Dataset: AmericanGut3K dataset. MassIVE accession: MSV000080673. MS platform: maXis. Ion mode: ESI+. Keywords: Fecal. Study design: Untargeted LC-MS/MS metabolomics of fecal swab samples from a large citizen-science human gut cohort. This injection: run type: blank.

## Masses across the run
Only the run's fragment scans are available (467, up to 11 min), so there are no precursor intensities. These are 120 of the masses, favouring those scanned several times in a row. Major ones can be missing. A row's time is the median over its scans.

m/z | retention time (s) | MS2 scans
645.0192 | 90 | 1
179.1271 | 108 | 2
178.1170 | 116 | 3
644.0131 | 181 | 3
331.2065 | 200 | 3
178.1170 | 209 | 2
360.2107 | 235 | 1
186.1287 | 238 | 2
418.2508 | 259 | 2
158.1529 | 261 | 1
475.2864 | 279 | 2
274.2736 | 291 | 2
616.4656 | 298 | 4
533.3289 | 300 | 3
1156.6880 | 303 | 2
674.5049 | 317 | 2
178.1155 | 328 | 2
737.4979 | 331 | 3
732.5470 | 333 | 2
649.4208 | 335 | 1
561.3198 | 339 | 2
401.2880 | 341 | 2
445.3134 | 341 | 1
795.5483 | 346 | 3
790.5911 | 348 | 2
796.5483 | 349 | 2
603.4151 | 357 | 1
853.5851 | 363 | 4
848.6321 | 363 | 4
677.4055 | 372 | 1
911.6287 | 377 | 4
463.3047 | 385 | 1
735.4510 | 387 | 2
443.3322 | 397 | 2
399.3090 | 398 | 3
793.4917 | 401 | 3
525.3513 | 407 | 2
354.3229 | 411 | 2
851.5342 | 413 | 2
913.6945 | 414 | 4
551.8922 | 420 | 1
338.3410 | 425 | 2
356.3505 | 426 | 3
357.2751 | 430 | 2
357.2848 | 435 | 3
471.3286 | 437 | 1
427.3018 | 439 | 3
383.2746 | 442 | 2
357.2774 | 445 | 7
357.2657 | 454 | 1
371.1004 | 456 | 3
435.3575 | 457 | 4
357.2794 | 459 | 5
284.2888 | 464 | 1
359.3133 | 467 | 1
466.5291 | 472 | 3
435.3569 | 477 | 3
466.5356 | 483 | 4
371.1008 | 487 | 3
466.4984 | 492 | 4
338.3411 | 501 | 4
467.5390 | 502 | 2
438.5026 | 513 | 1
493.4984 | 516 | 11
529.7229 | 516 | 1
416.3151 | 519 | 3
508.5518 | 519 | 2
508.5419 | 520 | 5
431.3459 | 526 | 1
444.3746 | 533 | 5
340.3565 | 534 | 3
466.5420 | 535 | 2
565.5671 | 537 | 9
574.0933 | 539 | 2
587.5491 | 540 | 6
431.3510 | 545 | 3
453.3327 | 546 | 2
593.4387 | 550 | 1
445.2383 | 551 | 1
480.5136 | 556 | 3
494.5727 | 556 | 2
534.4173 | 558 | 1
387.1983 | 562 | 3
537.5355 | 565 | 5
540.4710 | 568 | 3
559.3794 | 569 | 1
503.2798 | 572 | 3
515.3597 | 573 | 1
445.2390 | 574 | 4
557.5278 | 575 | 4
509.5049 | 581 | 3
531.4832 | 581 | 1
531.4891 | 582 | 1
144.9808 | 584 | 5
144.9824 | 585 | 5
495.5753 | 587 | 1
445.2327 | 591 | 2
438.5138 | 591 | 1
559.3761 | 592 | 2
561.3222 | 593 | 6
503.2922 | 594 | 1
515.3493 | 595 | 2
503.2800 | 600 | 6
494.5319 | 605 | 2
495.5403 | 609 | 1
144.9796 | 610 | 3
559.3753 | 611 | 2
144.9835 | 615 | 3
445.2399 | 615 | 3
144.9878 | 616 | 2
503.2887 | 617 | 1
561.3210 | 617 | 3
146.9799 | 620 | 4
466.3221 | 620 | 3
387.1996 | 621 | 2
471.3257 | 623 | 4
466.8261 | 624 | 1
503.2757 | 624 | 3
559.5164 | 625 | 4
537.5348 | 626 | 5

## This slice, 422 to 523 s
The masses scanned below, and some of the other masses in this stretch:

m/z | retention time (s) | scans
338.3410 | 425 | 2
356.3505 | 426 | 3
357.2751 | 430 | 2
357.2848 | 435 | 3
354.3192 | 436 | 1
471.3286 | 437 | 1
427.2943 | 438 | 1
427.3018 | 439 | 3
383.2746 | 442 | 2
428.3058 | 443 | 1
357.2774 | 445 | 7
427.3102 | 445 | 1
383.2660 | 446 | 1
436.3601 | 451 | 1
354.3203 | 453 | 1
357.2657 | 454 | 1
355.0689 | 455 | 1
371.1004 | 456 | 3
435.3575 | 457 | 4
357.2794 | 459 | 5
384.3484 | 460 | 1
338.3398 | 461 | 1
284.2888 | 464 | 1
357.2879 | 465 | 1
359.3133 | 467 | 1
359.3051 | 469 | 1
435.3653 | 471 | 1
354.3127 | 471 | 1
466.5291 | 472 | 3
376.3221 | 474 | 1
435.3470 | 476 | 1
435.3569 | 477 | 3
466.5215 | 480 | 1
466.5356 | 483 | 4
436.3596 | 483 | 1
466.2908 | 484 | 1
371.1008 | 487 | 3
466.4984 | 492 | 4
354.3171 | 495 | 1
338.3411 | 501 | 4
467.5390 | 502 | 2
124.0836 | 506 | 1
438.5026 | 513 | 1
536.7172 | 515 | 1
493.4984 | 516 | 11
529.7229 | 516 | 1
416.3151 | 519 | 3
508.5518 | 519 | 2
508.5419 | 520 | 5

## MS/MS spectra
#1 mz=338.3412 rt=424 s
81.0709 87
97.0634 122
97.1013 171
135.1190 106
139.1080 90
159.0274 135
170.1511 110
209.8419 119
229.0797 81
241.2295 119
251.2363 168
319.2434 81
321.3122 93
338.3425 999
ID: Ion formula C22H44NO+; adduct and structure open.

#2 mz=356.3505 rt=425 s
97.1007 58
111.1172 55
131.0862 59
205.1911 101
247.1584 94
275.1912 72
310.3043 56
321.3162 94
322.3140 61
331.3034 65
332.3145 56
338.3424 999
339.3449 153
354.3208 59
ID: Likely formula C22H45NO2 ([M+H]+, ion C22H46NO2+). Confidence 0.72.

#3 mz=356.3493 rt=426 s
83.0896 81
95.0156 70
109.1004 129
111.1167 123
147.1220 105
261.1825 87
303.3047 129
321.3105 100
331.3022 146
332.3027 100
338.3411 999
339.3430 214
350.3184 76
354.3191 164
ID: Low-mass fragments fit 111.1167 C8H15+, 109.1004 C8H13+.

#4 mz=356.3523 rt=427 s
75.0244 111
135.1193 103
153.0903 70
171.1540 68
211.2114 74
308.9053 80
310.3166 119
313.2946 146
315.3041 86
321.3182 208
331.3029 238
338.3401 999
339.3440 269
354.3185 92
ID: Ion formula C22H46NO2+; adduct and structure open.

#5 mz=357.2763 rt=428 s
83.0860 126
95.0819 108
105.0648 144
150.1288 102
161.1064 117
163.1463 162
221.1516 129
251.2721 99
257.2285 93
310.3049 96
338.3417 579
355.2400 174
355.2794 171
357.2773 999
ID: Low-mass fragments fit 105.0648 C3H9N2O2+, 83.0860 C6H11+.

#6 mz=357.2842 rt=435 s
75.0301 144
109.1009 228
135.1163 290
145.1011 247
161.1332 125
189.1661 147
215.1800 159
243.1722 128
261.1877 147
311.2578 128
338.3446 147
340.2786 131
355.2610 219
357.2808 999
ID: Low-mass fragments fit 145.1011 C11H13+, 135.1163 C10H15+, 109.1009 C8H13+.

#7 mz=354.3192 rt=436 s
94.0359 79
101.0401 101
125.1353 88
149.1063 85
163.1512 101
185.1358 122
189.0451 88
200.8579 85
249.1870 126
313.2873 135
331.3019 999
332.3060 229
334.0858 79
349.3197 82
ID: Low-mass fragments fit 149.1063 C9H13N2+.

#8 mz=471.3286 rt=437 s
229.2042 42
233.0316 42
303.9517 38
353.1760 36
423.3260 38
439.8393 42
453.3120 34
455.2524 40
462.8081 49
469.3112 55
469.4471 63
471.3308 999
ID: Tentative composition C24H48NaO7+. Another ion of the same compound would help confirm this.

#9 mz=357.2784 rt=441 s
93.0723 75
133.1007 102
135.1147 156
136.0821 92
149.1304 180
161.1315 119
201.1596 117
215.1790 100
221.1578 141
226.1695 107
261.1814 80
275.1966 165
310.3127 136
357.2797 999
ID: Tentative composition C24H37O2+.

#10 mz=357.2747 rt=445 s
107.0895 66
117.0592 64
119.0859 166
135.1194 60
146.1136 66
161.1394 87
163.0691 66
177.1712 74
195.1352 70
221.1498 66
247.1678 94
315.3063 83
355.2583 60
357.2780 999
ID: Low-mass fragments fit 119.0859 C9H11+.

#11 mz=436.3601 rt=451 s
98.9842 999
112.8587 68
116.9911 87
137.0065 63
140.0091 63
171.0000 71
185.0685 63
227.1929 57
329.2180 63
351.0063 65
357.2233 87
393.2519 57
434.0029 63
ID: Tentative composition C24H52O4P+. What was isolated is the M+1 isotope of that ion. Confidence 0.51.

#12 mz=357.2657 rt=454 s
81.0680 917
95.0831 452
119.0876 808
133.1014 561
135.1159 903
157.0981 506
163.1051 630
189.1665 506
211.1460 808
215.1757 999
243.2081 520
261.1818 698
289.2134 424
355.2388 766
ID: Low-mass fragments fit 135.1159 C10H15+, 133.1014 C10H13+.

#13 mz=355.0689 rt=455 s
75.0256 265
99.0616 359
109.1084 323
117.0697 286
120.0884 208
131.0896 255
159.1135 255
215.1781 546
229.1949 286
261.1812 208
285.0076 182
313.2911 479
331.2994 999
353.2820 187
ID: Low-mass fragments fit 117.0697 C9H9+.

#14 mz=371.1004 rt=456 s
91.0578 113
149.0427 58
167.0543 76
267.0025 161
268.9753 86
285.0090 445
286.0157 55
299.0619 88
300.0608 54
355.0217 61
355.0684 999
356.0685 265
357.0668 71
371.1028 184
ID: Reads as siloxane background ion. Confidence 0.95.

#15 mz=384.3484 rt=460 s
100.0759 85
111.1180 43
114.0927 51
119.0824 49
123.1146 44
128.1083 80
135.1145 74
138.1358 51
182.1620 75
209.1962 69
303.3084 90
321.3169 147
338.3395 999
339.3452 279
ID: Ion formula C23H46NO3+; adduct and structure open. This scan alone may not settle the call. Confidence 0.96.

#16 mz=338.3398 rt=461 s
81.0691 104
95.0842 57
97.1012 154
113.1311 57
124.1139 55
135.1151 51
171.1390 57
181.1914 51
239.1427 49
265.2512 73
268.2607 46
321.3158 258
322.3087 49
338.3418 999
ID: Likely formula C22H43NO ([M+H]+, ion C22H44NO+). This scan alone may not settle the call. Confidence 0.80.

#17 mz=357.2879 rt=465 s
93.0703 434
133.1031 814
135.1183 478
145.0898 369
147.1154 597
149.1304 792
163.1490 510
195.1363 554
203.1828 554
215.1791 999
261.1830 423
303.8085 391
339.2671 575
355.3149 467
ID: Tentative composition C18H37N4O3+. The call may need more than this one scan.

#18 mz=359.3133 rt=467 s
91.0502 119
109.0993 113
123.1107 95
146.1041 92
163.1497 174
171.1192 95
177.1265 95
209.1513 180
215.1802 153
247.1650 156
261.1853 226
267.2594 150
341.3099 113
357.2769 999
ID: Ion formula C21H43O4+; adduct and structure open. This scan alone may not settle the call. Much of the strong signal is not assigned to this ion.

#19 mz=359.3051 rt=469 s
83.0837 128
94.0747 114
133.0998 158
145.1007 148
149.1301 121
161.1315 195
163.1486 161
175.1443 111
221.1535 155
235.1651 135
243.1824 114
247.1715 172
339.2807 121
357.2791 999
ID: Low-mass fragments fit 163.1486 C12H19+, 161.1315 C12H17+, 145.1007 C11H13+.

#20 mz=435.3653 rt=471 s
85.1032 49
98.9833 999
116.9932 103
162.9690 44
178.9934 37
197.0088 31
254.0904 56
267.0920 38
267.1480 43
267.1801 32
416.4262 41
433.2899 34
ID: Tentative composition C24H51O6+. May be an in-source fragment. Much of the strong signal is not assigned to this ion.

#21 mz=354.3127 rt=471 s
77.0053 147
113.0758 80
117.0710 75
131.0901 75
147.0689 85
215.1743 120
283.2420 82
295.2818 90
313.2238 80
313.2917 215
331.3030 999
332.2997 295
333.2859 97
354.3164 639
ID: Unassigned.

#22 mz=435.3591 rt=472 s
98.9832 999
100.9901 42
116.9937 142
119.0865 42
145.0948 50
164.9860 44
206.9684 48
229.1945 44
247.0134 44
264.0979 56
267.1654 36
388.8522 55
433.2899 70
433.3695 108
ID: Tentatively Tris(2-ethylhexyl)phosphate, CCCCC(CC)COP(=O)(OCC(CC)CCCC)OCC(CC)CCCC (C24H51O4P, [M+H]+). Confidence 0.65.
Chance of each structure for C24H51O4P [M+H]+:
  Tris(2-ethylhexyl)phosphate, CCCCC(CC)COP(=O)(OCC(CC)CCCC)OCC(CC)CCCC: 0.65
  dodecyl dihexyl phosphate, CCCCCCCCCCCCOP(=O)(OCCCCCC)OCCCCCC: 0.05
  other: 0.30

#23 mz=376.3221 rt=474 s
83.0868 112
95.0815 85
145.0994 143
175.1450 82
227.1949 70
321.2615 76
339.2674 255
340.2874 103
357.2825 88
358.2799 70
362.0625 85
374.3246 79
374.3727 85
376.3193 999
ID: Tentative composition C24H42NO2+. This scan alone may not settle the call.

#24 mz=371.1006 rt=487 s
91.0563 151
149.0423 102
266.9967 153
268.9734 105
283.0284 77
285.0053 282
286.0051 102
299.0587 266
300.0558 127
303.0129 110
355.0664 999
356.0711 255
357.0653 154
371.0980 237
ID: Reads as siloxane background ion. Confidence 0.95.

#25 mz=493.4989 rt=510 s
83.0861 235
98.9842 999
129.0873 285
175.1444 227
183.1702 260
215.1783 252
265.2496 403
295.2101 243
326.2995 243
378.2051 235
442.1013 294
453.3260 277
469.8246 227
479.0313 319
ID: Low-mass fragments fit 83.0861 C6H11+.

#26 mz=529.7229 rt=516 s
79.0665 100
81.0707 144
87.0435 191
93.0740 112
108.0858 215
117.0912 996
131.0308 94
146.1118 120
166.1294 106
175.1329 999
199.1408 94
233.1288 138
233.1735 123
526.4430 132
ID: Low-mass fragments fit 117.0912 C6H13O2+, 87.0435 C4H7O2+, 81.0707 C6H9+.

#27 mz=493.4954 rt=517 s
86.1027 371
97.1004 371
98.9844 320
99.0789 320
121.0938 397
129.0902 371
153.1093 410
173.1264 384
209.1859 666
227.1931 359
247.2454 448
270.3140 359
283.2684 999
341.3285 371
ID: Low-mass fragments fit 97.1004 C7H13+.

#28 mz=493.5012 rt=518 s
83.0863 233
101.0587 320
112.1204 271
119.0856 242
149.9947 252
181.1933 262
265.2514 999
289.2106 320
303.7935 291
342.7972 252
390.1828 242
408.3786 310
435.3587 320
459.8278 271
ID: Low-mass fragments fit 119.0856 C9H11+, 83.0863 C6H11+.

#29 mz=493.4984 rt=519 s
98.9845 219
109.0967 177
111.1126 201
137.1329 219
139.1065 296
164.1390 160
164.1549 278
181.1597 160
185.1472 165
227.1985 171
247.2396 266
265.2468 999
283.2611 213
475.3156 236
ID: Fragments: 283.2611 C18H35O2+, 137.1329 C10H17+. Tentative composition C33H65O2+. Much of the strong signal is not assigned to this ion.

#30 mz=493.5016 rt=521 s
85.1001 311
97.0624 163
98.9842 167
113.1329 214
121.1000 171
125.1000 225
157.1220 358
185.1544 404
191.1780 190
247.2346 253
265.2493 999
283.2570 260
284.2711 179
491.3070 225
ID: Low-mass fragments fit 113.1329 C8H17+, 85.1001 C6H13+.

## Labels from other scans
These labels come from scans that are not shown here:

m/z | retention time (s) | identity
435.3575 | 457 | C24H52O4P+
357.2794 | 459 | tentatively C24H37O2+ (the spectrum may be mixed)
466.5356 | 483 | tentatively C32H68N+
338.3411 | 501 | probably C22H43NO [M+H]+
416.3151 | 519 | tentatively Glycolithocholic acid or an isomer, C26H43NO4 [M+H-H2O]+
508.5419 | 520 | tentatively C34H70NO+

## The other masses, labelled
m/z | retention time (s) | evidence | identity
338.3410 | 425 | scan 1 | probably C22H44NO+
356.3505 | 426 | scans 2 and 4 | probably C22H45NO2 [M+H]+
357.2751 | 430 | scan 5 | unknown
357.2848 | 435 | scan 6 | unknown
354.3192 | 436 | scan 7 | unknown
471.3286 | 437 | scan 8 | tentatively C24H48NaO7+
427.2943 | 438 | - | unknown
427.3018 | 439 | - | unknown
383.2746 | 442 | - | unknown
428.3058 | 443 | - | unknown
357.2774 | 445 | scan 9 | tentatively C24H37O2+
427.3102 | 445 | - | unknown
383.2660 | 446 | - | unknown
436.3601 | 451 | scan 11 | perhaps an isotope peak of C24H52O4P+
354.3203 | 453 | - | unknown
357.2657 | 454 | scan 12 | unknown
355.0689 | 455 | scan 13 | unknown
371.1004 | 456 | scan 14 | probably a siloxane background ion
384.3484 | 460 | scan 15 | probably C23H46NO3+
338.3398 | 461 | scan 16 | probably C22H43NO [M+H]+
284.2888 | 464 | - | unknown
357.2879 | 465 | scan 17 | tentatively C18H37N4O3+
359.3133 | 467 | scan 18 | probably C21H43O4+ (the spectrum may be mixed)
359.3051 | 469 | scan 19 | unknown
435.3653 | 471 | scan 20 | tentatively C24H51O6+ (the spectrum may be mixed)
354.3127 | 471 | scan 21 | unknown
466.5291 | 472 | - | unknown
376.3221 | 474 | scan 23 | tentatively C24H42NO2+
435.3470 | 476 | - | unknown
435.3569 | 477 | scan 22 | tentatively Tris(2-ethylhexyl)phosphate, C24H51O4P [M+H]+, usually a lab contaminant
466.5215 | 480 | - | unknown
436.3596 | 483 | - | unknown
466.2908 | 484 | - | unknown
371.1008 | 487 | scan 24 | probably a siloxane background ion
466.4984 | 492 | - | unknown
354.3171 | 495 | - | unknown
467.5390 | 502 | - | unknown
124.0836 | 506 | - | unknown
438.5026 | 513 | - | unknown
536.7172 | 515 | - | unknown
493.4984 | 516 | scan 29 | tentatively C33H65O2+ (the spectrum may be mixed)
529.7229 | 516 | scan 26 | unknown
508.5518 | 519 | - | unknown